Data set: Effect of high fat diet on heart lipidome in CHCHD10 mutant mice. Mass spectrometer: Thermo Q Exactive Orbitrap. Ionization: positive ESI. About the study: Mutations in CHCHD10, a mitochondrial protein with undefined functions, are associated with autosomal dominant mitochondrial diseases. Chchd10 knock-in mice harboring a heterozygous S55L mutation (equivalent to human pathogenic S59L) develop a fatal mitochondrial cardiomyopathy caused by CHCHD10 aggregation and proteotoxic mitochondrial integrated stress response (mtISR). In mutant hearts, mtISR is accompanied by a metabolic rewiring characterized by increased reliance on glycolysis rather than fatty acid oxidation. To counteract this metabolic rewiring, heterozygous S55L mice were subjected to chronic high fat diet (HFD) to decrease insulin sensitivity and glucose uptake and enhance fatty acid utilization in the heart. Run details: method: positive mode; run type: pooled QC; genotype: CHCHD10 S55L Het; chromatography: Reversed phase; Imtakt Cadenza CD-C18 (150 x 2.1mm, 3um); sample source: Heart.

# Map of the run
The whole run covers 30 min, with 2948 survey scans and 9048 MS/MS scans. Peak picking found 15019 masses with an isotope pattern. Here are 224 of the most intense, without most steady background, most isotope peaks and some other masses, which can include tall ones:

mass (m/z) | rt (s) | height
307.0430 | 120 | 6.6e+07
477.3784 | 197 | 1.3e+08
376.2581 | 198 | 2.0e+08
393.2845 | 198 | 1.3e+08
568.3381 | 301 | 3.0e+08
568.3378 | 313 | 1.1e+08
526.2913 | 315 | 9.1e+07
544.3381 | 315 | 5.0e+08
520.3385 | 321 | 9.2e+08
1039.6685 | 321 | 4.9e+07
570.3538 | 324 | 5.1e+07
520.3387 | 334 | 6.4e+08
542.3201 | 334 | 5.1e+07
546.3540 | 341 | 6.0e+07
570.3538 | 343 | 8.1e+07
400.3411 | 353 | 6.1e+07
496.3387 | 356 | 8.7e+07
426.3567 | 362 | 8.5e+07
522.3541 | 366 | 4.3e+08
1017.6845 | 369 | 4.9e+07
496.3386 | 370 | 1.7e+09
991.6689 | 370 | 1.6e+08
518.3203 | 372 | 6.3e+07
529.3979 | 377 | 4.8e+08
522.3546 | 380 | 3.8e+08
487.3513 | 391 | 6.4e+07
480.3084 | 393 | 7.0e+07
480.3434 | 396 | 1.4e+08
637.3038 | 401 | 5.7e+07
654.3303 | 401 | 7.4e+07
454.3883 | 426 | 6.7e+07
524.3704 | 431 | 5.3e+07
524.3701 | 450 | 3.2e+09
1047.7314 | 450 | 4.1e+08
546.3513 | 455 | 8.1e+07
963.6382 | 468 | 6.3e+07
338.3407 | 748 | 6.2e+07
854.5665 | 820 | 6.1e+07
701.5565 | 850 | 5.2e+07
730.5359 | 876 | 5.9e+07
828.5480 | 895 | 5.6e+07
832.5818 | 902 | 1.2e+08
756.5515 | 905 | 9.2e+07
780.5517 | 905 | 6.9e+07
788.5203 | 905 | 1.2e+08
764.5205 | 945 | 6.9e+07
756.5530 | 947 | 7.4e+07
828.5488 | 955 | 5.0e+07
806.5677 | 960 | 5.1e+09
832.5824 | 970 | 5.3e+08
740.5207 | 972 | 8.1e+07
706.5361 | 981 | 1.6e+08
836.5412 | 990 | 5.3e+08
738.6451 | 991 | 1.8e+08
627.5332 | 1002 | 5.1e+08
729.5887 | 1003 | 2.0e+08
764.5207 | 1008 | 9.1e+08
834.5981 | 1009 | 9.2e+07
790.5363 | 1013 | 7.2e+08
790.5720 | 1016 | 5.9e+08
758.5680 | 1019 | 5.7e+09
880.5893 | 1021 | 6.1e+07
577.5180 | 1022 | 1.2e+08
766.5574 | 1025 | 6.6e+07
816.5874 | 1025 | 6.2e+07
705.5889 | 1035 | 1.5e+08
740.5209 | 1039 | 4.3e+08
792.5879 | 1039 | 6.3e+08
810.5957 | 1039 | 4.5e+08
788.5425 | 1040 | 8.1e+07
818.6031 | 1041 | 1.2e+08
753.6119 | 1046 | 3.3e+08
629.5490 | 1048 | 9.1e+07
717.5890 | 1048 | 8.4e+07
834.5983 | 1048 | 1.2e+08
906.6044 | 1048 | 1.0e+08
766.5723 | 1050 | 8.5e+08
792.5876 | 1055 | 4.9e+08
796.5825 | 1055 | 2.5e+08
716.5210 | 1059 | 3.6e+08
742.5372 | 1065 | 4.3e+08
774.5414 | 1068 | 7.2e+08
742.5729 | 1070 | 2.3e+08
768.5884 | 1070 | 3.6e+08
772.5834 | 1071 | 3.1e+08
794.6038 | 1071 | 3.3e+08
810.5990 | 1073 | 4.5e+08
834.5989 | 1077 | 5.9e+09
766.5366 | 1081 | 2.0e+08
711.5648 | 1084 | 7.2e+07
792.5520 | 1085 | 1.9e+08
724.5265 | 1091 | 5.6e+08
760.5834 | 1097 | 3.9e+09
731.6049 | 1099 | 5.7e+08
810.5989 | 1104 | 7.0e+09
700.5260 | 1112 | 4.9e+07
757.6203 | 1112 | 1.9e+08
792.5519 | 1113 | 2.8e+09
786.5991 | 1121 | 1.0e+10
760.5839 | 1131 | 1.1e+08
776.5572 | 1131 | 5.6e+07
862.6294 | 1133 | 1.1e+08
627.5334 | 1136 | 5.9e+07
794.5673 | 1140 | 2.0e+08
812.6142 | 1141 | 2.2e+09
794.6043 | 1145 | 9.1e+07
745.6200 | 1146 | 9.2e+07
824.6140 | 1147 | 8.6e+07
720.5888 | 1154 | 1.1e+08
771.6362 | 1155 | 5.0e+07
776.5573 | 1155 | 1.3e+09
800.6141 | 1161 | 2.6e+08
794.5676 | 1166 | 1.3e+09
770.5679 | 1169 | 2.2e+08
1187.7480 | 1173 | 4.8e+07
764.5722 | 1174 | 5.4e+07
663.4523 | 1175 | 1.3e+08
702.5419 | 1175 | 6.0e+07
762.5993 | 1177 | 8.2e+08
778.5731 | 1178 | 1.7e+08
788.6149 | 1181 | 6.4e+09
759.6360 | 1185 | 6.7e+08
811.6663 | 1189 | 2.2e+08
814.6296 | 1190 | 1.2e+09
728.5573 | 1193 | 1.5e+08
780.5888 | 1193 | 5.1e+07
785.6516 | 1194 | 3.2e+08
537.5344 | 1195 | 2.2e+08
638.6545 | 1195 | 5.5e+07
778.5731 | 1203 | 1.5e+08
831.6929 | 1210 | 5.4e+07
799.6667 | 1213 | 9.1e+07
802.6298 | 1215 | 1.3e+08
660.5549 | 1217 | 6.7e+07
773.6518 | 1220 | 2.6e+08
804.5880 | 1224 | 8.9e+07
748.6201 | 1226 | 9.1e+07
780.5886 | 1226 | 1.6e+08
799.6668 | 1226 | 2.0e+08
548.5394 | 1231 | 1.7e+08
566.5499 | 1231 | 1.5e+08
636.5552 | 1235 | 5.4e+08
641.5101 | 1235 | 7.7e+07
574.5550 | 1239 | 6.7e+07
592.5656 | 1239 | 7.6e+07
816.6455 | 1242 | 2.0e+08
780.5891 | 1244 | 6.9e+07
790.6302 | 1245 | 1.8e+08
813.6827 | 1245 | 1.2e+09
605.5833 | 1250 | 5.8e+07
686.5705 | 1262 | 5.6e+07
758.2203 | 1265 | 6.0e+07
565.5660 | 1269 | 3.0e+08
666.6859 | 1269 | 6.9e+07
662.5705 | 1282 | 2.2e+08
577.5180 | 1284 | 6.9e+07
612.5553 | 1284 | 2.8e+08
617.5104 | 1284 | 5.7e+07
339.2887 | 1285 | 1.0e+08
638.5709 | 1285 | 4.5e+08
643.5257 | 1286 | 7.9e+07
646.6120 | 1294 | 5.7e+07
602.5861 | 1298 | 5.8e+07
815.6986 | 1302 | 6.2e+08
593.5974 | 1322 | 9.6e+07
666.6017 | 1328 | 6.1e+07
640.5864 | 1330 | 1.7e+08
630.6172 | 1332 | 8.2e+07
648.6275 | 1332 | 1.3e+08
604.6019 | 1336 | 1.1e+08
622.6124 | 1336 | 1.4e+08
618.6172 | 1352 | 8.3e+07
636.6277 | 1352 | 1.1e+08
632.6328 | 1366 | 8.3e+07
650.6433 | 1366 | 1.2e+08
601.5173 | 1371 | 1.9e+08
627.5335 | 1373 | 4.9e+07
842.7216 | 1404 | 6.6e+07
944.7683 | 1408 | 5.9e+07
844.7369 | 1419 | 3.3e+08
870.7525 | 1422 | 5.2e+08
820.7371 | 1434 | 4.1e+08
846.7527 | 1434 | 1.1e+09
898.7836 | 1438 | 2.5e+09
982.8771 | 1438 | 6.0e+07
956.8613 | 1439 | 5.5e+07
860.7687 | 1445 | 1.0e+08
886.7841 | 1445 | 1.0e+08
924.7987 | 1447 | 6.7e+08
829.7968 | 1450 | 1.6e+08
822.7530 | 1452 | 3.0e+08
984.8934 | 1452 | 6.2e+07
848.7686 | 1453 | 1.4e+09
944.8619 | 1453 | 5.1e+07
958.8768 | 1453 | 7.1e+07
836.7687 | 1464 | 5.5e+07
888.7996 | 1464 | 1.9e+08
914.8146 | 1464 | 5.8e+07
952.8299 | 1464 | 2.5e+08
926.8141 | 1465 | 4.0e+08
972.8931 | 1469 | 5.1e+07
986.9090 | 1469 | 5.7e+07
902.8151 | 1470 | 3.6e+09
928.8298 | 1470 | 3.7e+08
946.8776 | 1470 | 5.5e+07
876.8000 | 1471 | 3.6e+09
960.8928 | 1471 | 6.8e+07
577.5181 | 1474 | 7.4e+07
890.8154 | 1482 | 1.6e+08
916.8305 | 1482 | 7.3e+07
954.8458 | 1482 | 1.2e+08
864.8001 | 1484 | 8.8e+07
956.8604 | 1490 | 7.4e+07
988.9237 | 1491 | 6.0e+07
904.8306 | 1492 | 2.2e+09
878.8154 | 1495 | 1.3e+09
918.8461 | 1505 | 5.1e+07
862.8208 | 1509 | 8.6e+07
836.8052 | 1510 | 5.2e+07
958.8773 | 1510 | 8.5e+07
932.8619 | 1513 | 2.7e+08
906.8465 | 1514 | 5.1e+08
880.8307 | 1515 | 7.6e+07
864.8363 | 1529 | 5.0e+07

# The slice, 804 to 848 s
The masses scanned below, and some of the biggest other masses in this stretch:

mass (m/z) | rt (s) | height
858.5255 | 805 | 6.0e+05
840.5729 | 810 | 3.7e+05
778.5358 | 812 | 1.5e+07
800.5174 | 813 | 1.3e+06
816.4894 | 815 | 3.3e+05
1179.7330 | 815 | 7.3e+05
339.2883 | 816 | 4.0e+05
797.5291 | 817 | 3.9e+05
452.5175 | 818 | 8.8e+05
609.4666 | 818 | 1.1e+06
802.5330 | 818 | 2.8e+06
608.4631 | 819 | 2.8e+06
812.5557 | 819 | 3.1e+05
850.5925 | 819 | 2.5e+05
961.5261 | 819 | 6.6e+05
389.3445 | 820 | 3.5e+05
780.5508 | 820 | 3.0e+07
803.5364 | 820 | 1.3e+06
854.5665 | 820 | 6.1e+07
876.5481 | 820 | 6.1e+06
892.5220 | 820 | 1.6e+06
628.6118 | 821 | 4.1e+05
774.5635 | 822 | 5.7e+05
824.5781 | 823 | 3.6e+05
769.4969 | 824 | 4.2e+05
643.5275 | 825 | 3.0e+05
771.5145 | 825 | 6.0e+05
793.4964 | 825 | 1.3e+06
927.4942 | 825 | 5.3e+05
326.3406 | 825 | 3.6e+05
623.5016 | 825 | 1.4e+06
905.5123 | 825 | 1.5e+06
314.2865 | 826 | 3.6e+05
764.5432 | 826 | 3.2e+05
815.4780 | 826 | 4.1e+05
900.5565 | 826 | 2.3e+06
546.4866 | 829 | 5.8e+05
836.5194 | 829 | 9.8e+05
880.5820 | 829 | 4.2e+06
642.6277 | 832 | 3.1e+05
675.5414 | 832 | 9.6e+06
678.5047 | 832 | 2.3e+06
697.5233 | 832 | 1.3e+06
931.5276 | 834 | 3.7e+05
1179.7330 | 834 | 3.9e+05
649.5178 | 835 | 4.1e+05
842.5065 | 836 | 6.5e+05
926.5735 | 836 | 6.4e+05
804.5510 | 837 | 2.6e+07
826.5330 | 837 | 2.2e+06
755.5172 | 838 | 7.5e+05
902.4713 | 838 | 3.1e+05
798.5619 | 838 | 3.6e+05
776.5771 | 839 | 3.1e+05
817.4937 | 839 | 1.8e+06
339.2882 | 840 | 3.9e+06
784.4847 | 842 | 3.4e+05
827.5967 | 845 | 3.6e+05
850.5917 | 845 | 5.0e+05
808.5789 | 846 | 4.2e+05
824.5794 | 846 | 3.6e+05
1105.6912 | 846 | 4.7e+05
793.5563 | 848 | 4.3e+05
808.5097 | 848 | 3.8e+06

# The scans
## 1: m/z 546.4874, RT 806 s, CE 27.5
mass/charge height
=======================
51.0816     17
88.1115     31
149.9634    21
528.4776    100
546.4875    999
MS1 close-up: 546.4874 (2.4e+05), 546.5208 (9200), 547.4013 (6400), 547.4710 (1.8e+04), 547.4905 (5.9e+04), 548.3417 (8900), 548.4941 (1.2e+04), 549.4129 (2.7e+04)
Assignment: Ion formula probably C35H64NO3+.
Peaks:
- 88.1115: C5H14N+
- 528.4776: C35H62NO2+ loss of H2O
- 546.4875: C35H64NO3+ precursor

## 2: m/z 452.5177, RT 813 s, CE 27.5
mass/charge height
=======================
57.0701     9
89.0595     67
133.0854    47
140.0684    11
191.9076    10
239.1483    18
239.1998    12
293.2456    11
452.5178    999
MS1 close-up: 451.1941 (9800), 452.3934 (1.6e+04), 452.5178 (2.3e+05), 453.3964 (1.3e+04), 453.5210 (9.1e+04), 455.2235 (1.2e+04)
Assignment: By mass alone: 133.0854 C6H13O3+, 89.0595 C4H9O2+, 57.0701 C4H9+.

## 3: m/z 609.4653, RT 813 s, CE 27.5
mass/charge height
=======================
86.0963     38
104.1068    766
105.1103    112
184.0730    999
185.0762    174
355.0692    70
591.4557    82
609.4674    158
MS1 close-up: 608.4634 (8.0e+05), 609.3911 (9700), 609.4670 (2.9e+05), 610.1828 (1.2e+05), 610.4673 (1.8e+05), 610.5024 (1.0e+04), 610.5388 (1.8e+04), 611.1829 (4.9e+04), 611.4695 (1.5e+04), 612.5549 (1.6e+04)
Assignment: Likely the lipid LPC 24:0 (C32H66NO7P, [M+H]+). The selected precursor is its M+1 isotope peak.

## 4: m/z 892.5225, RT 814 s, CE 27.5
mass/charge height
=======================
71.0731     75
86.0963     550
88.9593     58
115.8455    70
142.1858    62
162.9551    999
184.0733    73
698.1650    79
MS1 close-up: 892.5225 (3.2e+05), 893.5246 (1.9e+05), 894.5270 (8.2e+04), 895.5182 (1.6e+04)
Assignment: Likely the lipid PC 42:10 (C50H80NO8P, [M+K]+). This ion alone may not settle the call.
Peaks:
- 86.0963: C5H12N+
- 162.9551: C2H5KO4P+

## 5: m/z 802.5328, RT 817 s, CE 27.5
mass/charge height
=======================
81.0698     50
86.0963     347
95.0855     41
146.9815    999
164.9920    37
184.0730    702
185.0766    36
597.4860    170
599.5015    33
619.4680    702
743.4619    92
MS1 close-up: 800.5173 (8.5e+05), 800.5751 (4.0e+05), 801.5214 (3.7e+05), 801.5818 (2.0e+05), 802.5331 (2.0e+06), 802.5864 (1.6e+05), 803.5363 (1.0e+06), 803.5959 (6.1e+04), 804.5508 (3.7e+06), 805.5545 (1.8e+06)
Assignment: Likely formula C44H78NO8P ([M+Na]+, ion C44H78NNaO8P+). Class: Glycerophospholipids.
Peaks:
- 81.0698: C6H9+
- 86.0963: C5H12N+
- 95.0855: C7H11+
- 146.9815: C2H5NaO4P+
- 743.4619: C41H69NaO8P+ loss of C3H9N

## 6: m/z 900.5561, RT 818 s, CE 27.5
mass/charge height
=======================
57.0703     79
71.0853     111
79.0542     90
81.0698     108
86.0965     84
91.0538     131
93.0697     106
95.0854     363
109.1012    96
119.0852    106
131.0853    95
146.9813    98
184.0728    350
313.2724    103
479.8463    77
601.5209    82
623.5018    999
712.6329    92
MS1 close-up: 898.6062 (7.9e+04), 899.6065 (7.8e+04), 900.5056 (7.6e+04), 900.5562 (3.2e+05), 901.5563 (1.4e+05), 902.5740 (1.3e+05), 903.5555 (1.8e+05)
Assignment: Ion formula probably C47H83NO13P+. Class: Glycerophospholipids. This scan alone may not settle the call.
Peaks:
- 57.0703: C4H9+
- 71.0853: C5H11+
- 79.0542: C6H7+
- 81.0698: C6H9+
- 91.0538: C7H7+
- 93.0697: C7H9+
- 95.0854: C7H11+
- 109.1012: C8H13+
- 119.0852: C9H11+
- 131.0853: C10H11+
- 313.2724: C19H37O3+

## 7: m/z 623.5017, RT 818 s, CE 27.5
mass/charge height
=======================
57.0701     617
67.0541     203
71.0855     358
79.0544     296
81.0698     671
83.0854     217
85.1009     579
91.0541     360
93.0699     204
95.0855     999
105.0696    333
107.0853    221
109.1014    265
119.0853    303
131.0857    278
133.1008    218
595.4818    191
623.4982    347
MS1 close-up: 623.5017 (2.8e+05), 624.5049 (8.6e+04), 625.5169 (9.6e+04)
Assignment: Ion formula probably C41H67O4+.
Peaks:
- 57.0701: C4H9+
- 67.0541: C5H7+
- 71.0855: C5H11+
- 79.0544: C6H7+
- 81.0698: C6H9+
- 83.0854: C6H11+
- 85.1009: C6H13+
- 91.0541: C7H7+
- 93.0699: C7H9+
- 95.0855: C7H11+
- 105.0696: C8H9+
- 107.0853: C8H11+
- 109.1014: C8H13+
- 119.0853: C9H11+
- 131.0857: C10H11+
- 133.1008: C10H13+
- 623.4982: C41H67O4+ precursor

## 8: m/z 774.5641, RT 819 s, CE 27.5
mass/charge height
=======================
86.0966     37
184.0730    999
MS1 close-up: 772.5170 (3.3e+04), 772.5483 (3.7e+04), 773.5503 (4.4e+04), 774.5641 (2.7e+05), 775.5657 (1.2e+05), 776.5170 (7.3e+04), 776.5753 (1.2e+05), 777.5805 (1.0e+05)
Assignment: Likely formula C42H80NO9P ([M+H]+, ion C42H81NO9P+). Class: Glycerophospholipids.

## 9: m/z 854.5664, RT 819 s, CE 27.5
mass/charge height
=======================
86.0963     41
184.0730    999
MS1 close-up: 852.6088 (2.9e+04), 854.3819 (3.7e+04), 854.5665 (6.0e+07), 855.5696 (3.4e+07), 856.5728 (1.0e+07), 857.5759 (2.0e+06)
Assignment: Comes out with scan 4, and the two masses fit one molecule, C50H80NO8P, as [M+K]+ there and [M+H]+ here. Lipid PC 42:10 (C50H80NO8P, [M+H]+); chains and positions are not fixed.
Peaks:
- 86.0963: C5H12N+

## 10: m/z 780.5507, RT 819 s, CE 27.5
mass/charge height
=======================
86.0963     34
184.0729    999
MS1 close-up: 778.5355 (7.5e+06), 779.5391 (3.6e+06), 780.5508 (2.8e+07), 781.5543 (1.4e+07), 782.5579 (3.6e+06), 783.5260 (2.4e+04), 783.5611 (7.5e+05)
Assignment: Comes out with scan 5, and the two masses fit one molecule, C44H78NO8P, as [M+Na]+ there and [M+H]+ here. The ion is then C44H79NO8P+.

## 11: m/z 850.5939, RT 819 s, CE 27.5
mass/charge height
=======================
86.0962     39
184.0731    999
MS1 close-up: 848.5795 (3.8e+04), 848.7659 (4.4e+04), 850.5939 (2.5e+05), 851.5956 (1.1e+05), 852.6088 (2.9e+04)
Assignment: Likely formula C48H84NO9P ([M+H]+, ion C48H85NO9P+). Class: Glycerophospholipids.

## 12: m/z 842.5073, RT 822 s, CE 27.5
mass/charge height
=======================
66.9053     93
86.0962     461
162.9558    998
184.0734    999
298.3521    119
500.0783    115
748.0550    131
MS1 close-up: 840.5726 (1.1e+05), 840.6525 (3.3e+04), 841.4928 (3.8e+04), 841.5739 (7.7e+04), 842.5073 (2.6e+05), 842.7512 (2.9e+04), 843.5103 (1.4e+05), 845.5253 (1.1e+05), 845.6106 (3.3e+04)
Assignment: Likely the lipid PC 38:7 (C46H78NO8P, [M+K]+). This ion alone may not settle the call.
Peaks:
- 86.0962: C5H12N+
- 162.9558: C2H5KO4P+

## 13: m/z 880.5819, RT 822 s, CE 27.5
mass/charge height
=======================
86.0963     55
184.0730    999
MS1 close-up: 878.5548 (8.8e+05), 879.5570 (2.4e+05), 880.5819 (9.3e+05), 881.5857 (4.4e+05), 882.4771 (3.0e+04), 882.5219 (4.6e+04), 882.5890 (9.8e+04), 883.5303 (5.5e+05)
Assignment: Ion formula probably C52H83NO8P+.
Peaks:
- 86.0963: C5H12N+

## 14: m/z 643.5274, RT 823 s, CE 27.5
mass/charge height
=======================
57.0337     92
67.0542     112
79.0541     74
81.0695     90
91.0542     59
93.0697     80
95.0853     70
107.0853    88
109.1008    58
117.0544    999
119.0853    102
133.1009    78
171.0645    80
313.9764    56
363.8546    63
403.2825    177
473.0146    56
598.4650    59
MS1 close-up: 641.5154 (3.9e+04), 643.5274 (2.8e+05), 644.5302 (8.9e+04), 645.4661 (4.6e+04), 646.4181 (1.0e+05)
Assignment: Ion formula probably C41H71O5+.
Peaks:
- 57.0337: C3H5O+
- 67.0542: C5H7+
- 79.0541: C6H7+
- 81.0695: C6H9+
- 91.0542: C7H7+
- 93.0697: C7H9+
- 95.0853: C7H11+
- 107.0853: C8H11+
- 109.1008: C8H13+
- 117.0544: C5H9O3+
- 119.0853: C9H11+
- 133.1009: C10H13+
- 171.0645: C8H11O4+
- 403.2825: C25H39O4+

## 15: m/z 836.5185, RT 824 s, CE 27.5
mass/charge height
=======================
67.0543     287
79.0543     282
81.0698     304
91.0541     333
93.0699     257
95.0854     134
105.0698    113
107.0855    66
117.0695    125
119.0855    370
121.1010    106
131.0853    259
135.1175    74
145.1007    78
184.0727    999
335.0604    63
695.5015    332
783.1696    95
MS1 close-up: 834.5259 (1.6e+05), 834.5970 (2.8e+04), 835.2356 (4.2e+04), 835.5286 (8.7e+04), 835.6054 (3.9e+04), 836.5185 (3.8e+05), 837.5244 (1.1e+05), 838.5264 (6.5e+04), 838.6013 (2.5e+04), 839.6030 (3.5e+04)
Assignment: The ion is C49H75NO8P+. Class: Glycerophospholipids. This scan alone may not settle the call.
Peaks:
- 67.0543: C5H7+
- 79.0543: C6H7+
- 81.0698: C6H9+
- 91.0541: C7H7+
- 93.0699: C7H9+
- 95.0854: C7H11+
- 105.0698: C8H9+
- 107.0855: C8H11+
- 117.0695: C9H9+
- 119.0855: C9H11+
- 121.1010: C9H13+
- 131.0853: C10H11+
- 135.1175: C10H15+
- 145.1007: C11H13+
- 695.5015: C47H67O4+

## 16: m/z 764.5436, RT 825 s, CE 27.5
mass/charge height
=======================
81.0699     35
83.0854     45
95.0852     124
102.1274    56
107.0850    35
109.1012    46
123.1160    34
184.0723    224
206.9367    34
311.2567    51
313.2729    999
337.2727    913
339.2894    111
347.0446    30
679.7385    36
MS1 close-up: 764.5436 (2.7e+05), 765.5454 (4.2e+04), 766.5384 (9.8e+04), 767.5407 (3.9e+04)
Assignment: Ion formula probably C40H79NO10P+. This ion alone may not settle the call.
Peaks:
- 83.0854: C6H11+
- 95.0852: C7H11+
- 109.1012: C8H13+
- 311.2567: C19H35O3+
- 313.2729: C19H37O3+
- 337.2727: C21H37O3+
- 339.2894: C21H39O3+

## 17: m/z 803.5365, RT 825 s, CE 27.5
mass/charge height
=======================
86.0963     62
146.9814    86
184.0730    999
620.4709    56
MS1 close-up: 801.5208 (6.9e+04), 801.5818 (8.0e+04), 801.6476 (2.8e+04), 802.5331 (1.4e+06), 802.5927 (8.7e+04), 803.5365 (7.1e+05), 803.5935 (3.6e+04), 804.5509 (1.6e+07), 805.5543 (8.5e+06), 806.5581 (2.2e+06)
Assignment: The ion is C44H78NNaO8P+. Class: Glycerophospholipids. The selected precursor is its M+1 isotope peak.

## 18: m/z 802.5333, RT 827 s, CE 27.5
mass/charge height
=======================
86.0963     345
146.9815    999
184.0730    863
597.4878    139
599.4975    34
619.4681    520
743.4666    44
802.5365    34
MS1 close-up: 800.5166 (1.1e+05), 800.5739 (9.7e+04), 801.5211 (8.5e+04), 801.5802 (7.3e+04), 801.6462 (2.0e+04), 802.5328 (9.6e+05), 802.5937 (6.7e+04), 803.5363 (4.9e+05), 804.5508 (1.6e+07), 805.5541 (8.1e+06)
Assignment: The ion is C44H78NNaO8P+.
Peaks:
- 86.0963: C5H12N+
- 146.9815: C2H5NaO4P+
- 597.4878: C39H65O4+
- 802.5365: C44H78NNaO8P+ precursor

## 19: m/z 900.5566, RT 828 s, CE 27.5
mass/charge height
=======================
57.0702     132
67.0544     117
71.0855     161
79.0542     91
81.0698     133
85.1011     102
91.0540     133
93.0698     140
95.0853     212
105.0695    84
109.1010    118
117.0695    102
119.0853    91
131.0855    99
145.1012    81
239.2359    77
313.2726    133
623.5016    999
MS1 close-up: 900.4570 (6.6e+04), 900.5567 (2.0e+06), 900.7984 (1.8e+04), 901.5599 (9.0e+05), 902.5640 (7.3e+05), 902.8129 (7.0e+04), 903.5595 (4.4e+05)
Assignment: Fragments are those of a phosphatidylinositol. Mass fits PI 38:6, C47H79O13P, as [M+NH4]+. Sum composition; the individual chains are not resolved.
Peaks:
- 57.0702: C4H9+
- 67.0544: C5H7+
- 71.0855: C5H11+
- 79.0542: C6H7+
- 81.0698: C6H9+
- 85.1011: C6H13+
- 91.0540: C7H7+
- 93.0698: C7H9+
- 95.0853: C7H11+
- 105.0695: C8H9+
- 109.1010: C8H13+
- 117.0695: C9H9+
- 119.0853: C9H11+
- 131.0855: C10H11+
- 145.1012: C11H13+
- 239.2359: C16H31O+
- 313.2726: C19H37O3+

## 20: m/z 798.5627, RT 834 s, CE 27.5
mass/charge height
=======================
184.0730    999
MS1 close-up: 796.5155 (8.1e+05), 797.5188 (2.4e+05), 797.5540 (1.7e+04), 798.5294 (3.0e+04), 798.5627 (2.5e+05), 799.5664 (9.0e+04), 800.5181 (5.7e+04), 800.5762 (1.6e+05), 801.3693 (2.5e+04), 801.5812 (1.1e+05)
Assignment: Likely formula C44H80NO9P ([M+H]+, ion C44H81NO9P+). Class: Glycerophospholipids.

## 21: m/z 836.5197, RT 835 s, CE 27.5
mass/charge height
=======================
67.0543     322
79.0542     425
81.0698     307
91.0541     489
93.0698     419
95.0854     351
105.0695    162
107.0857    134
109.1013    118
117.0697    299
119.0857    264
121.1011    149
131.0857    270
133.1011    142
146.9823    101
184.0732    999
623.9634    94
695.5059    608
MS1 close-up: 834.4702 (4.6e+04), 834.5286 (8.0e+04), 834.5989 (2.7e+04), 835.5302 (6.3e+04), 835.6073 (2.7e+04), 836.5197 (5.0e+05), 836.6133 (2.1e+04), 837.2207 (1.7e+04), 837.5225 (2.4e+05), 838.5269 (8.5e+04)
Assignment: The ion is C49H75NO8P+. Class: Glycerophospholipids. This scan alone may not settle the call.
Peaks:
- 67.0543: C5H7+
- 79.0542: C6H7+
- 81.0698: C6H9+
- 91.0541: C7H7+
- 93.0698: C7H9+
- 95.0854: C7H11+
- 105.0695: C8H9+
- 107.0857: C8H11+
- 109.1013: C8H13+
- 117.0697: C9H9+
- 119.0857: C9H11+
- 121.1011: C9H13+
- 131.0857: C10H11+
- 133.1011: C10H13+

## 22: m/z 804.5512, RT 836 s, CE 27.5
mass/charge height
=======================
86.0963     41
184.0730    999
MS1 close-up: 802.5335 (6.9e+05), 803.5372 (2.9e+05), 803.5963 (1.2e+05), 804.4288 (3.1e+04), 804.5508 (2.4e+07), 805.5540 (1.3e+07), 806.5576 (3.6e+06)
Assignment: Lipid PC 38:7 (C46H78NO8P, [M+H]+); chains and positions are not fixed.
Peaks:
- 86.0963: C5H12N+

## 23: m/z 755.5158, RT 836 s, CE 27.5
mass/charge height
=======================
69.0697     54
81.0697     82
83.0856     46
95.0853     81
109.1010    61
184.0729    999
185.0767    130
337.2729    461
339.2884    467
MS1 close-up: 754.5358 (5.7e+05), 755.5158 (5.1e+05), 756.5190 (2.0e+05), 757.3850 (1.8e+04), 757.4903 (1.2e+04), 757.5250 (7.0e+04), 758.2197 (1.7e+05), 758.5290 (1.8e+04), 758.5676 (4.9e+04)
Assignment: By mass alone: 109.1010 C8H13+, 95.0853 C7H11+, 81.0697 C6H9+, 69.0697 C5H9+. Ranked ion formulas (unconfirmed): C37H76N2O11P+ 0.18.

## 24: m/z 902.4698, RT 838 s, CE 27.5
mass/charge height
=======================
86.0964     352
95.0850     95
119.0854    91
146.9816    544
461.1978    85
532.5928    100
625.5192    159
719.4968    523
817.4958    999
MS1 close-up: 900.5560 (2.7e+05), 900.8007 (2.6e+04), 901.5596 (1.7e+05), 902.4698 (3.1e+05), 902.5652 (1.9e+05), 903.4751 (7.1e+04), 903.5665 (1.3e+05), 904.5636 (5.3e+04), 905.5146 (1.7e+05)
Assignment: By mass alone: 119.0854 C9H11+, 95.0850 C7H11+, 86.0964 C5H12N+.

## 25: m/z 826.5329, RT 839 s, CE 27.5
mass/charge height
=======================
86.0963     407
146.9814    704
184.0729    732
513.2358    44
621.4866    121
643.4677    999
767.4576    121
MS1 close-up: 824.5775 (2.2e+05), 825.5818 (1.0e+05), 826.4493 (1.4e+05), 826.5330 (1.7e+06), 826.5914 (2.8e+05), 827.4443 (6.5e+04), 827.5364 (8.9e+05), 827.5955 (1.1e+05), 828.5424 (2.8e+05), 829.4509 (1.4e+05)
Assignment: This mass peaks at the same time as that of scan 12, and the two masses fit one molecule, C46H78NO8P, as [M+K]+ there and [M+Na]+ here. The ion is then C46H78NNaO8P+.
Peaks:
- 86.0963: C5H12N+
- 146.9814: C2H5NaO4P+
- 513.2358: C27H39NaO6P+

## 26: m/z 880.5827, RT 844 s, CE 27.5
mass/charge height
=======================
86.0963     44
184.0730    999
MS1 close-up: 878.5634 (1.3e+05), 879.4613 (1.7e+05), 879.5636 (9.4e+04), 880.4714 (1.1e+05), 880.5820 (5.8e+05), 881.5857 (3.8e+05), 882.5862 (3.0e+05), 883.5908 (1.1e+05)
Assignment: phosphatidylcholine; PC 44:11; C52H82NO8P; [M+H]+. Only the total of carbons and double bonds is known.
Peaks:
- 86.0963: C5H12N+

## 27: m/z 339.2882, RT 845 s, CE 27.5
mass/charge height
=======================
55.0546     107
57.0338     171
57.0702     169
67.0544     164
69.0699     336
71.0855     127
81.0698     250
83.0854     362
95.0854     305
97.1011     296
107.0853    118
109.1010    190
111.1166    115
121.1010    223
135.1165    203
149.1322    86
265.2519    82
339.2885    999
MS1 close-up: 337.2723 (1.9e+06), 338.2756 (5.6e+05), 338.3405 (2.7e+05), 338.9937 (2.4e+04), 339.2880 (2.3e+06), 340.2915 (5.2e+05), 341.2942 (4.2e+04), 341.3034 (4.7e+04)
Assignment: The ion is C21H39O3+. Class: Glycerolipids.
Peaks:
- 55.0546: C4H7+
- 57.0338: C3H5O+
- 57.0702: C4H9+
- 67.0544: C5H7+
- 69.0699: C5H9+
- 71.0855: C5H11+
- 81.0698: C6H9+
- 83.0854: C6H11+
- 95.0854: C7H11+
- 97.1011: C7H13+
- 107.0853: C8H11+
- 109.1010: C8H13+
- 111.1166: C8H15+
- 121.1010: C9H13+
- 135.1165: C10H15+
- 149.1322: C11H17+
- 265.2519: C18H33O+ loss of C3H6O2
- 339.2885: C21H39O3+ precursor

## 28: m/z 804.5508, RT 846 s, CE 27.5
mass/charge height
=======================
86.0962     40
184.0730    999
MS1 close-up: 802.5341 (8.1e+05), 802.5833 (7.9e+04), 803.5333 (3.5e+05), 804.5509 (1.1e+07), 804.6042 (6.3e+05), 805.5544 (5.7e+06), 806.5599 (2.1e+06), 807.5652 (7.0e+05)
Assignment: Lipid PC 38:7 (C46H78NO8P, [M+H]+); chains and positions are not fixed.

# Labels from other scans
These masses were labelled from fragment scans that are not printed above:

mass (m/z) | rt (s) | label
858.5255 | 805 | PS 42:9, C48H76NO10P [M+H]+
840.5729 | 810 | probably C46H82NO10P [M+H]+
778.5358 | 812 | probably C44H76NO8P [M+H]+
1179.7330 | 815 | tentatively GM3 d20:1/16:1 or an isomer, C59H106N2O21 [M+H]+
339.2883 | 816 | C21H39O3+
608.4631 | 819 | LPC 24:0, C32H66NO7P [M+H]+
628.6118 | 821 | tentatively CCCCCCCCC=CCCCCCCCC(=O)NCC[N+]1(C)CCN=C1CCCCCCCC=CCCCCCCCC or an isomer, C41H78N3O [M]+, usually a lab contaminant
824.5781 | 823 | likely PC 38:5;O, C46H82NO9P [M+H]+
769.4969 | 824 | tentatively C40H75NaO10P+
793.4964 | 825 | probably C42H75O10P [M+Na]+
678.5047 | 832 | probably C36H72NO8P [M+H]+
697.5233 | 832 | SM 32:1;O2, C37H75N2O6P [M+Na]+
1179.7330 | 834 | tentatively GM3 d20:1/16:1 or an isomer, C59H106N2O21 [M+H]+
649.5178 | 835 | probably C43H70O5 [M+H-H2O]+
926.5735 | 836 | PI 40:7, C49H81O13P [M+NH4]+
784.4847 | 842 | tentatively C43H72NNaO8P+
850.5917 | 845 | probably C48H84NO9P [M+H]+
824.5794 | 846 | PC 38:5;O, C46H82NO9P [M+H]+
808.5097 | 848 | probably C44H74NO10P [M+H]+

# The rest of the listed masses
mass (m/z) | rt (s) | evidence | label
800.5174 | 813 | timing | probably [M+Na]+ of the molecule that gives 778.5358 (C44H76NO8P)
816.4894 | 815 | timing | probably [M+K]+ of the molecule that gives 778.5358 (C44H76NO8P)
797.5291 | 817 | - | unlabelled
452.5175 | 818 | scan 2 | unlabelled
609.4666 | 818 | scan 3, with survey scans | probably an isotope peak of 608.4631
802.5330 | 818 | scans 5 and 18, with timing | probably [M+Na]+ of the molecule that gives 780.5508 (C44H78NO8P)
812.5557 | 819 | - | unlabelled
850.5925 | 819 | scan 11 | probably C48H84NO9P [M+H]+
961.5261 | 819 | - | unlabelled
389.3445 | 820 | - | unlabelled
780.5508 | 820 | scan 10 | probably C44H78NO8P [M+H]+
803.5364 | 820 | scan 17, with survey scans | probably an isotope peak of 802.5330
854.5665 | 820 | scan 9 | PC 42:10, C50H80NO8P [M+H]+
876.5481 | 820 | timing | probably [M+Na]+ of the molecule that gives 854.5665 (PC 42:10)
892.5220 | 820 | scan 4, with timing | probably [M+K]+ of the molecule that gives 854.5665 (PC 42:10)
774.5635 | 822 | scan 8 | probably C42H80NO9P [M+H]+
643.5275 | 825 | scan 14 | tentatively C41H71O5+
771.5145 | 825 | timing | probably [M+H]+ of the molecule that gives 793.4964 (C42H75O10P)
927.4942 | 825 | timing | probably [M+2Na-H]+ of the molecule that gives 900.5565 (PI 38:6)
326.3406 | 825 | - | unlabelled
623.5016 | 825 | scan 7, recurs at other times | tentatively C41H67O4+ (perhaps background, or a peak's tail)
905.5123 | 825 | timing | probably [M+Na]+ of the molecule that gives 900.5565 (PI 38:6)
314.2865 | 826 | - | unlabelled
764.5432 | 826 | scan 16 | tentatively C40H79NO10P+
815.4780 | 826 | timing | probably [M+2Na-H]+ of the molecule that gives 793.4964 (C42H75O10P)
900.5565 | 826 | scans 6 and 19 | PI 38:6, C47H79O13P [M+NH4]+
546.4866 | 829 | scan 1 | tentatively C35H64NO3+
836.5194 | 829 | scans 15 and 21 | probably C49H75NO8P+
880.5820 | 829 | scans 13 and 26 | PC 44:11, C52H82NO8P [M+H]+
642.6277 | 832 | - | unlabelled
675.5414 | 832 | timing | probably [M+H]+ of the molecule that gives 697.5233 (SM 32:1;O2)
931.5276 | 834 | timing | probably [M+Na]+ of the molecule that gives 926.5735 (PI 40:7)
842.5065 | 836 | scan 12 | likely PC 38:7, C46H78NO8P [M+K]+
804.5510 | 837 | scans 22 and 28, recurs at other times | PC 38:7, C46H78NO8P [M+H]+ (perhaps background, or a peak's tail)
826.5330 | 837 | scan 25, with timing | probably [M+Na]+ of the molecule that gives 842.5065 (likely PC 38:7)
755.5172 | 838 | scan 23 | unlabelled
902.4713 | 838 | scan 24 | unlabelled
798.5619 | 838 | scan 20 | probably C44H80NO9P [M+H]+
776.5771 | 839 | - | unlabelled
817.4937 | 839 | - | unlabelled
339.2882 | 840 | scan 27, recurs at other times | C21H39O3+ (perhaps background, or a peak's tail)
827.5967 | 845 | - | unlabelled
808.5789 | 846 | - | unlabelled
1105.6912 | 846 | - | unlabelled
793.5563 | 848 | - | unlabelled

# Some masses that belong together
- At 812 s, 3 masses probably come from one molecule, C44H76NO8P: 778.5358 [M+H]+, 800.5174 [M+Na]+ and 816.4894 [M+K]+.
- At 820 s, 3 masses probably come from one molecule, PC 42:10 (C50H80NO8P): 854.5665 [M+H]+, 876.5481 [M+Na]+ and 892.5220 [M+K]+.
- At 820 s, 2 masses probably come from one molecule, C44H78NO8P: 780.5508 [M+H]+ and 802.5330 [M+Na]+.
- At 825 s, 3 masses probably come from one molecule, C42H75O10P: 793.4964 [M+Na]+, 771.5145 [M+H]+ and 815.4780 [M+2Na-H]+.
- At 826 s, 3 masses probably come from one molecule, PI 38:6 (C47H79O13P): 900.5565 [M+NH4]+, 905.5123 [M+Na]+ and 927.4942 [M+2Na-H]+.
- At 832 s, 2 masses probably come from one molecule, SM 32:1;O2 (C37H75N2O6P): 697.5233 [M+Na]+ and 675.5414 [M+H]+.
- At 836 s, 2 masses probably come from one molecule, likely PC 38:7 (C46H78NO8P): 842.5065 [M+K]+ and 826.5330 [M+Na]+.
- At 836 s, 2 masses probably come from one molecule, PI 40:7 (C49H81O13P): 926.5735 [M+NH4]+ and 931.5276 [M+Na]+.